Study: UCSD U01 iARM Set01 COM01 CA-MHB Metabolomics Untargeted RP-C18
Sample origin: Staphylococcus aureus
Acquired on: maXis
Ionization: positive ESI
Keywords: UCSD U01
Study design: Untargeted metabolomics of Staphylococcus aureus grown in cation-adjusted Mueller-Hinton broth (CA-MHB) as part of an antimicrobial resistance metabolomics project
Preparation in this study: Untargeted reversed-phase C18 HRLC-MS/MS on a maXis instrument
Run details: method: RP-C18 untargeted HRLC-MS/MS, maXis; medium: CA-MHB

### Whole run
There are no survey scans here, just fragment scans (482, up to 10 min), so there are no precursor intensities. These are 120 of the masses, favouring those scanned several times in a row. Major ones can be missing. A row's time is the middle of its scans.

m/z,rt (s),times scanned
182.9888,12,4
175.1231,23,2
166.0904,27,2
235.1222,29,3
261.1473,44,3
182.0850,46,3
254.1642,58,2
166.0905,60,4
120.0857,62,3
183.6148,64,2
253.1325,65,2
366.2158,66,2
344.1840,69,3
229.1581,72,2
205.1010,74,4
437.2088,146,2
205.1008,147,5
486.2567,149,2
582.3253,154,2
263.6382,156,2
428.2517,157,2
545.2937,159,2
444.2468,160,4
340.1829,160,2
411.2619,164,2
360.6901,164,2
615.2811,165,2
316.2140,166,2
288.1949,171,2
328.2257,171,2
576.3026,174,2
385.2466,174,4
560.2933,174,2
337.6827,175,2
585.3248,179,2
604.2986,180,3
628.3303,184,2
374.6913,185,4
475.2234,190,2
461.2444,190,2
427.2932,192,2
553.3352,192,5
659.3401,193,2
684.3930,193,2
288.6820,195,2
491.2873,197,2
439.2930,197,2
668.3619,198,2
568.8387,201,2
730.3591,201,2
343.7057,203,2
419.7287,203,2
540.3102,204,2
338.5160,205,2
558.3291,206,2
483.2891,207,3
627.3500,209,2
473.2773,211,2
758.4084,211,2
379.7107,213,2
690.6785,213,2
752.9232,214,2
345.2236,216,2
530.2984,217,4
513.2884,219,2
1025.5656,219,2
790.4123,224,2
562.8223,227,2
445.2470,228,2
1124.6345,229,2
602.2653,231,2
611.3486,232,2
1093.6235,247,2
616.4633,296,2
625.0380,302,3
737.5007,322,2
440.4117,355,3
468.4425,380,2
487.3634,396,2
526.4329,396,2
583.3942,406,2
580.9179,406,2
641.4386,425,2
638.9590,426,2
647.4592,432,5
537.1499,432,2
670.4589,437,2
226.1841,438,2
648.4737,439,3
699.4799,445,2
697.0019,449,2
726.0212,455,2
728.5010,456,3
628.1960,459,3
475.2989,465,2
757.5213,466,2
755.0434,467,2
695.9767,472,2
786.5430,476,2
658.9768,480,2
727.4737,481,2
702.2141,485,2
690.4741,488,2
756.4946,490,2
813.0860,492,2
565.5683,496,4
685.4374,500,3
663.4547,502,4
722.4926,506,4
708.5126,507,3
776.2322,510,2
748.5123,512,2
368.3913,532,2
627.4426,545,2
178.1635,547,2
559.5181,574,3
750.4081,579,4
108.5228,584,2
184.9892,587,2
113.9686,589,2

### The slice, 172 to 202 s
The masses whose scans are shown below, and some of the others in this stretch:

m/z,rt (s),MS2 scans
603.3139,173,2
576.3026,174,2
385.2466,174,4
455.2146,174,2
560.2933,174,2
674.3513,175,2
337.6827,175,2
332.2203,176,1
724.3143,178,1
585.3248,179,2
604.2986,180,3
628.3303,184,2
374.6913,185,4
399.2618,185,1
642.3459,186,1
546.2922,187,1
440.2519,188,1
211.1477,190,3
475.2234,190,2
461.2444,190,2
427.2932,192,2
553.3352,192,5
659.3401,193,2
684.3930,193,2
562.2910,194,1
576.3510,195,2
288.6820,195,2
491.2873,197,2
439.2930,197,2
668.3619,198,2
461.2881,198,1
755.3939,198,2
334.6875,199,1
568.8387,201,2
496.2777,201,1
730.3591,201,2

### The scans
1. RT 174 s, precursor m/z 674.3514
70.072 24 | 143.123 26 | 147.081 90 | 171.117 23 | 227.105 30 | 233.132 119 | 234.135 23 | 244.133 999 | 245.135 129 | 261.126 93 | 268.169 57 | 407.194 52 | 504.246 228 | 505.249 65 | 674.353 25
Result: [M+H]+ of C32H47N7O9; a weak lead is CC(N)C(=O)NC(C(=O)N1CCCC1C(=O)NC(Cc1ccc(O)cc1)C(=O)N1CCCC1C(=O)NC(CCC(N)=O)C(=O)O)C(C)C or something close to it.
Annotated peaks: 674.353: C32H48N7O9+ precursor; 268.169: C18H22NO+; 233.132: C18H17+; 147.081: C10H11O+

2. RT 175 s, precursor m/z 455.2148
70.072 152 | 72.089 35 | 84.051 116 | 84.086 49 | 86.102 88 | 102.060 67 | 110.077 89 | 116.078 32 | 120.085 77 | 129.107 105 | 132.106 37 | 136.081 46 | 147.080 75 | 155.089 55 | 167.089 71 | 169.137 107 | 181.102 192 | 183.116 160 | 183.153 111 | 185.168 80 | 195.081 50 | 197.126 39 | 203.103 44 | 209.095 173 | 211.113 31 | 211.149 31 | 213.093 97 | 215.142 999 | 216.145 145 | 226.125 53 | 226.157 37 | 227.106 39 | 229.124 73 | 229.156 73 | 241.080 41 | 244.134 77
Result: Ion formula C20H31N4O8+; adduct and structure open. A better scan would help confirm this.
Annotated peaks: 244.134: C15H18NO2+; 229.156: C11H21N2O3+; 229.124: C15H17O2+; 226.125: C15H16NO+; 215.142: C15H19O+; 209.095: C15H13O+; 203.103: C8H15N2O4+; 195.081: C14H11O+; 183.116: C14H15+; 181.102: C14H13+; 147.080: C10H11O+

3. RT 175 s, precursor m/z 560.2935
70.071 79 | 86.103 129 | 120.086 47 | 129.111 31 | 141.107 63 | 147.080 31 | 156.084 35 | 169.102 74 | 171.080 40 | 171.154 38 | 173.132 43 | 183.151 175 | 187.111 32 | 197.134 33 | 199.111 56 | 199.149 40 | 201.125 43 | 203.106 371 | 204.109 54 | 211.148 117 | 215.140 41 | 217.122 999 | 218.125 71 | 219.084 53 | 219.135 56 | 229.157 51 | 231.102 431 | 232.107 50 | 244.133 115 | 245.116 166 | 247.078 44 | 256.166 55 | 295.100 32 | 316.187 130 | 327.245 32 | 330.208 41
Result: Likely formula C24H41N5O10 ([M+H]+, ion C24H42N5O10+). A better scan would help confirm this.
Candidates for C24H41N5O10 [M+H]+, with the chance of each: CCC(C)C(NC(=O)C(CCC(=O)O)NC(=O)C(N)C(C)O)C(=O)N1CCCC1C(=O)NC(C(=O)O)C(C)O (in silico), p=11%; CC(C)CC(NC(=O)C(CCC(=O)O)NC(=O)C(N)C(C)O)C(=O)N1CCCC1C(=O)NC(C(=O)O)C(C)O (in silico), p=7%; none of these, p=82%
Annotated peaks: 330.208: C20H28NO3+; 316.187: C14H26N3O5+; 256.166: C12H22N3O3+; 247.078: C5H15N2O9+; 244.133: C15H18NO2+; 231.102: C14H15O3+; 219.135: C9H19N2O4+; 217.122: C14H17O2+; 215.140: C10H19N2O3+; 211.148: C16H19+; 203.106: C13H15O2+; 199.111: C14H15O+; 173.132: C13H17+; 169.102: C13H13+

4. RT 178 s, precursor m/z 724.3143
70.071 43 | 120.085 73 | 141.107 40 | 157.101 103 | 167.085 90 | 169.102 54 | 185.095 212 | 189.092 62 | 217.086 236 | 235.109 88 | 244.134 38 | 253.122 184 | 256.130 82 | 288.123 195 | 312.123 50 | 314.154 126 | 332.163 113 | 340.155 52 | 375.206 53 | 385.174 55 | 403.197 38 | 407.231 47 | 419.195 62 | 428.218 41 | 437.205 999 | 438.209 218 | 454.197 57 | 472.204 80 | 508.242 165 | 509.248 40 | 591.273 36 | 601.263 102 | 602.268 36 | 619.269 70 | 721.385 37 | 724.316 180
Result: Likely formula C31H45N7O13 ([M+H]+, ion C31H46N7O13+).
Candidates for C31H45N7O13 [M+H]+, with the chance of each: CC(NC(=O)C(CCC(=O)O)NC(=O)C(N)CO)C(=O)N1CCCC1C(=O)NC(CO)C(=O)NC(Cc1ccccc1)C(=O)NC(CO)C(=O)O (in silico), p=16%; CC(NC(=O)C(CO)NC(=O)C(N)CCC(=O)O)C(=O)N1CCCC1C(=O)NC(CO)C(=O)NC(Cc1ccccc1)C(=O)NC(CO)C(=O)O (in silico), p=4%; none of these, p=80%
Annotated peaks: 724.316: C31H46N7O13+ precursor; 253.122: C17H17O2+; 235.109: C12H15N2O3+; 217.086: C13H13O3+; 189.092: C12H13O2+; 185.095: C13H13O+; 169.102: C13H13+; 167.085: C13H11+; 157.101: C12H13+

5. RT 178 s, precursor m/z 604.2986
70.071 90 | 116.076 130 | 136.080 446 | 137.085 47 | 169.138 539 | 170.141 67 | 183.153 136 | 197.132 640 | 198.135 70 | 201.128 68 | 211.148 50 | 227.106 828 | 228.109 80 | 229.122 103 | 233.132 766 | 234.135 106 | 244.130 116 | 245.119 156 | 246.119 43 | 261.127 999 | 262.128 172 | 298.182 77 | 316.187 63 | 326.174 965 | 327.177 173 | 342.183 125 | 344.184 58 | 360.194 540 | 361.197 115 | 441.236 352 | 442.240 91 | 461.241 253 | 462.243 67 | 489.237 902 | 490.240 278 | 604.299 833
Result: Likely beta-casochemotide-1, CC(C)C(NC(=O)C1CCCN1C(=O)C(N)Cc1ccc(O)cc1)C(=O)NC(CCC(=O)O)C(=O)N1CCCC1C(=O)O or a close isomer (C29H41N5O9, [M+H]+). Likely class: Polypeptides.
Annotated peaks: 604.299: C29H42N5O9+ precursor; 489.237: C24H33N4O7+; 342.183: C19H24N3O3+; 316.187: C14H26N3O5+; 298.182: C19H24NO2+; 261.127: C19H17O+; 245.119: C15H17O3+; 244.130: C10H18N3O4+; 233.132: C18H17+; 229.122: C15H17O2+; 227.106: C15H15O2+; 211.148: C16H19+; 201.128: C14H17O+; 197.132: C15H17+

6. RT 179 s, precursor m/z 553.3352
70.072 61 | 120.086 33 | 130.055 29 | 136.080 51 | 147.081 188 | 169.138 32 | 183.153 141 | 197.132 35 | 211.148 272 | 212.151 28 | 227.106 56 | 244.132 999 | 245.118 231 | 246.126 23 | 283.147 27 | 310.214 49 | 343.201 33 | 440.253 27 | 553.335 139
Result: [M+H]+ of C26H44N6O7; a weak lead is CC(C)CC(N)C(=O)N1CCCC1C(=O)NC(C(=O)N1CCCC1C(=O)NC(CCC(N)=O)C(=O)O)C(C)C or something close to it.
Annotated peaks: 553.335: C26H45N6O7+ precursor; 245.118: C15H17O3+; 244.132: C15H18NO2+; 211.148: C16H19+; 147.081: C10H11O+

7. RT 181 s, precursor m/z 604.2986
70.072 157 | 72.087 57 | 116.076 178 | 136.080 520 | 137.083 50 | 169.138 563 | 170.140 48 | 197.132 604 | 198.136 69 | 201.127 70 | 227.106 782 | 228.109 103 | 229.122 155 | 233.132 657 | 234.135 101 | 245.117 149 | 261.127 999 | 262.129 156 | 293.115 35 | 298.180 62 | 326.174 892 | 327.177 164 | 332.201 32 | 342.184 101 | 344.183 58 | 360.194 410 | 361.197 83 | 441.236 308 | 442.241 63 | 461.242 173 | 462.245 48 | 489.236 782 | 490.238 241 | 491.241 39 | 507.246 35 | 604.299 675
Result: Likely beta-casochemotide-1, CC(C)C(NC(=O)C1CCCN1C(=O)C(N)Cc1ccc(O)cc1)C(=O)NC(CCC(=O)O)C(=O)N1CCCC1C(=O)O or a close isomer (C29H41N5O9, [M+H]+).
Annotated peaks: 604.299: C29H42N5O9+ precursor; 489.236: C24H33N4O7+; 342.184: C19H24N3O3+; 298.180: C19H24NO2+; 261.127: C19H17O+; 245.117: C15H17O3+; 233.132: C18H17+; 229.122: C15H17O2+; 227.106: C15H15O2+; 201.127: C14H17O+; 197.132: C15H17+

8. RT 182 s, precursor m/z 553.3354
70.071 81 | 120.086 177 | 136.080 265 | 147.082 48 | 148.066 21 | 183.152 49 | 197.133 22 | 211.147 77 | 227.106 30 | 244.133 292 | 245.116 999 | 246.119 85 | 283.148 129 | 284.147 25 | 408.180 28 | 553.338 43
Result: [M+H]+ of C26H44N6O7; a weak lead is CC(C)CC(N)C(=O)N1CCCC1C(=O)NC(C(=O)N1CCCC1C(=O)NC(CCC(N)=O)C(=O)O)C(C)C or something close to it.
Annotated peaks: 553.338: C26H45N6O7+ precursor; 244.133: C15H18NO2+; 211.147: C16H19+; 147.082: C10H11O+

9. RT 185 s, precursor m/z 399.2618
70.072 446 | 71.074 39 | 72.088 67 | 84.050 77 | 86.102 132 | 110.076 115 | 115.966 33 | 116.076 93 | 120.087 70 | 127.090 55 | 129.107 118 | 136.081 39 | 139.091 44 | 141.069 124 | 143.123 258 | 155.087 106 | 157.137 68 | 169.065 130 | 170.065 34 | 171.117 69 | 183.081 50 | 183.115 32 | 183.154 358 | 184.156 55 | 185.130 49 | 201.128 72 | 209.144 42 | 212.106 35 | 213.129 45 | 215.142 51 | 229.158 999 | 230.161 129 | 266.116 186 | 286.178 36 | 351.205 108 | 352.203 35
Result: Likely formula C19H34N4O5 ([M+H]+, ion C19H35N4O5+).
Annotated peaks: 351.205: C17H27N4O4+; 229.158: C16H21O+; 213.129: C15H17O+; 201.128: C14H17O+; 185.130: C9H17N2O2+; 183.081: C13H11O+; 171.117: C13H15+; 169.065: C12H9O+; 155.087: C12H11+; 141.069: C11H9+

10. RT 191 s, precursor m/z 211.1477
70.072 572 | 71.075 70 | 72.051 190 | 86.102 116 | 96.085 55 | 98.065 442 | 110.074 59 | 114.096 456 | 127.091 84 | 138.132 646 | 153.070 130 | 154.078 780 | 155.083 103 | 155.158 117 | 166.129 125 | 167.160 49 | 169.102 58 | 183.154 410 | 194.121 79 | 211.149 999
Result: Tentative composition C16H19+. Possibly formed in the source. Much of the strong signal is not assigned to this ion.

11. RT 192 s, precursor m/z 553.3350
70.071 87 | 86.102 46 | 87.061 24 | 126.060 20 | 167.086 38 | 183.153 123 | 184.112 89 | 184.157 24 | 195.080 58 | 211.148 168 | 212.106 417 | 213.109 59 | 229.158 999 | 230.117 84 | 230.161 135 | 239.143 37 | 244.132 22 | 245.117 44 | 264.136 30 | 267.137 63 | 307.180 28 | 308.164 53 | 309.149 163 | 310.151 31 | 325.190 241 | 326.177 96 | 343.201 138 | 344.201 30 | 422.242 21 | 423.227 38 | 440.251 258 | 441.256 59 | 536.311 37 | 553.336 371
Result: Likely formula C26H44N6O7 ([M+H]+, ion C26H45N6O7+).
Annotated peaks: 553.336: C26H45N6O7+ precursor; 343.201: C20H27N2O3+; 325.190: C15H25N4O4+; 229.158: C16H21O+; 212.106: C14H14NO+; 211.148: C16H19+; 195.080: C14H11O+; 184.112: C13H14N+

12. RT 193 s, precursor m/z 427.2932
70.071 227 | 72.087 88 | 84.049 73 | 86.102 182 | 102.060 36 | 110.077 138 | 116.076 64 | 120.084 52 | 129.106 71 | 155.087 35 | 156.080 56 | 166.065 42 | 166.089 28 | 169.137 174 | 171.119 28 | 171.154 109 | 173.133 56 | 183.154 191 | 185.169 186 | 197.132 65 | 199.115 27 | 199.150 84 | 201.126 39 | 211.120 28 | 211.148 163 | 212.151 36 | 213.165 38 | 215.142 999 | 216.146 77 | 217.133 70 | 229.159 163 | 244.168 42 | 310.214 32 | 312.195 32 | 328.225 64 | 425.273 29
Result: Likely formula C21H38N4O5 ([M+H]+, ion C21H39N4O5+). A better scan would help confirm this.
Candidates for C21H38N4O5 [M+H]+, with the chance of each: CC(C)CC(NC(=O)C(N)C(C)C)C(=O)N1CCCC1C(=O)NC(C(=O)O)C(C)C, p=29%; CCC(C)C(NC(=O)C(N)C(C)C)C(=O)N1CCCC1C(=O)NC(C(=O)O)C(C)C (in silico), p=5%; CC(C)CC(N)C(=O)NC(C(=O)N1CCCC1C(=O)NC(C(=O)O)C(C)C)C(C)C (in silico), p=3%; CCC(C)C(N)C(=O)NC(C(=O)N1CCCC1C(=O)NC(C(=O)O)C(C)C)C(C)C (in silico), p=3%; none of these, p=60%
Annotated peaks: 328.225: C16H30N3O4+ (loss of C5H9NO); 229.159: C16H21O+; 217.133: C13H17N2O+; 215.142: C15H19O+; 211.148: C16H19+; 199.150: C15H19+; 197.132: C15H17+; 173.133: C13H17+; 166.065: C12H8N+; 156.080: C11H10N+

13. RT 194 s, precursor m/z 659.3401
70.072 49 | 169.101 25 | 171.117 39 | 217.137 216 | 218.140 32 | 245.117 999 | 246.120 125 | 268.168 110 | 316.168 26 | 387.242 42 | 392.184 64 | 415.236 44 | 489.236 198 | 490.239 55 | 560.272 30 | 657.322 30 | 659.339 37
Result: Likely CC(NC(=O)C(N)C(C)C)C(=O)N1CCCC1C(=O)NC(Cc1ccccc1)C(=O)N1CCCC1C(=O)NC(CCC(=O)O)C(=O)O or a close isomer (C32H46N6O9, [M+H]+).
Annotated peaks: 659.339: C32H47N6O9+ precursor; 245.117: C15H17O3+

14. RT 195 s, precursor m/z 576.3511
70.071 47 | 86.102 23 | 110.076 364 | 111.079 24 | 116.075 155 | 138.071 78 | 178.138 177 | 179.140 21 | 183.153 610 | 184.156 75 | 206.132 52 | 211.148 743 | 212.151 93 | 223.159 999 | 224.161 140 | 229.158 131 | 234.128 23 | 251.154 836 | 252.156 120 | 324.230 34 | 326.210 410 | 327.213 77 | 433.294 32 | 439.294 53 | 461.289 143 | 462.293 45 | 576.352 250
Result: Likely formula C28H45N7O6 ([M+H]+, ion C28H46N7O6+).

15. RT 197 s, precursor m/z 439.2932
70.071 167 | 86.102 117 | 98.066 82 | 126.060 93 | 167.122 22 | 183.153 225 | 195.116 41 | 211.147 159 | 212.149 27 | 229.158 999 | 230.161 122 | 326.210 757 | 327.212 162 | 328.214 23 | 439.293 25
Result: Likely formula C22H38N4O5 ([M+H]+, ion C22H39N4O5+). A better scan would help confirm this.
Annotated peaks: 439.293: C22H39N4O5+ precursor; 229.158: C16H21O+; 211.147: C16H19+; 195.116: C15H15+

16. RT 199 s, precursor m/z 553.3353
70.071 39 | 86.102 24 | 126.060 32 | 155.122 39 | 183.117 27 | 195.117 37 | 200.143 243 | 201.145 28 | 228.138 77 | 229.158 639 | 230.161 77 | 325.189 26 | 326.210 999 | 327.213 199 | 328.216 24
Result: [M+H]+ of C26H44N6O7; a weak lead is CCC(C)C(NC(=O)C(N)CC(N)=O)C(=O)N1CCCC1C(=O)N1CCCC1C(=O)NC(CC(C)C)C(=O)O or something close to it. Likely class: Polypeptides.
Annotated peaks: 229.158: C16H21O+; 228.138: C15H18NO+; 200.143: C14H18N+

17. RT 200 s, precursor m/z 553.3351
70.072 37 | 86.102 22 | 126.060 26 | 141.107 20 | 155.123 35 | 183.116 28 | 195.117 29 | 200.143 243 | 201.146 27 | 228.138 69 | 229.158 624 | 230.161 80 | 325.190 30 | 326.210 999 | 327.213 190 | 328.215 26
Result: [M+H]+ of C26H44N6O7; a weak lead is CCC(C)C(NC(=O)C(N)CC(N)=O)C(=O)N1CCCC1C(=O)N1CCCC1C(=O)NC(CC(C)C)C(=O)O or something close to it. Likely class: Polypeptides.
Annotated peaks: 229.158: C16H21O+; 228.138: C15H18NO+; 200.143: C14H18N+

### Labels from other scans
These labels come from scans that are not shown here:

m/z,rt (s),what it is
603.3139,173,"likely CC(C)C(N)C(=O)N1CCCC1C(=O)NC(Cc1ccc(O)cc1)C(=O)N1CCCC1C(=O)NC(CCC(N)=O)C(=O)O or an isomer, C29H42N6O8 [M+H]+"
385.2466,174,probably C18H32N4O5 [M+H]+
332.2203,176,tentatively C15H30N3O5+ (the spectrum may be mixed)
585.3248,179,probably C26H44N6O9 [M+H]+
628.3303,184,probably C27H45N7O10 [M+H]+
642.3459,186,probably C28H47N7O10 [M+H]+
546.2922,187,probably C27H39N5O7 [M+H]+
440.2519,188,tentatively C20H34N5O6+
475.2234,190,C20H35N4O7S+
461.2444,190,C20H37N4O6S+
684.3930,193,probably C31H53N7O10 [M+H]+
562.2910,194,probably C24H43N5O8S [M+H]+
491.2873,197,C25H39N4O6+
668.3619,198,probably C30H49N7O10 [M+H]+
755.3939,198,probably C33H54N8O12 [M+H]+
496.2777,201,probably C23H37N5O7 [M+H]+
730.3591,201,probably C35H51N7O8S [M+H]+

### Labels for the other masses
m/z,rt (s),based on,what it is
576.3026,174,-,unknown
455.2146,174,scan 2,probably C20H31N4O8+
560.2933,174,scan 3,probably C24H41N5O10 [M+H]+
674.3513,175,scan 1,"tentatively CC(N)C(=O)NC(C(=O)N1CCCC1C(=O)NC(Cc1ccc(O)cc1)C(=O)N1CCCC1C(=O)NC(CCC(N)=O)C(=O)O)C(C)C or an isomer, C32H47N7O9 [M+H]+"
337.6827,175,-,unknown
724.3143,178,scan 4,probably C31H45N7O13 [M+H]+
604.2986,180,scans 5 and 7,"likely beta-casochemotide-1 or an isomer, C29H41N5O9 [M+H]+"
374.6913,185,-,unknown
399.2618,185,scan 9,probably C19H34N4O5 [M+H]+
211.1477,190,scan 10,tentatively C16H19+ (the spectrum may be mixed)
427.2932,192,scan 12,probably C21H38N4O5 [M+H]+
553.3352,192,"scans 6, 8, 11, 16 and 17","tentatively CC(C)CC(N)C(=O)N1CCCC1C(=O)NC(C(=O)N1CCCC1C(=O)NC(CCC(N)=O)C(=O)O)C(C)C or an isomer, C26H44N6O7 [M+H]+"
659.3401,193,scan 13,"likely CC(NC(=O)C(N)C(C)C)C(=O)N1CCCC1C(=O)NC(Cc1ccccc1)C(=O)N1CCCC1C(=O)NC(CCC(=O)O)C(=O)O or an isomer, C32H46N6O9 [M+H]+"
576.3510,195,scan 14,probably C28H45N7O6 [M+H]+
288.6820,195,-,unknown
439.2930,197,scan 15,probably C22H38N4O5 [M+H]+
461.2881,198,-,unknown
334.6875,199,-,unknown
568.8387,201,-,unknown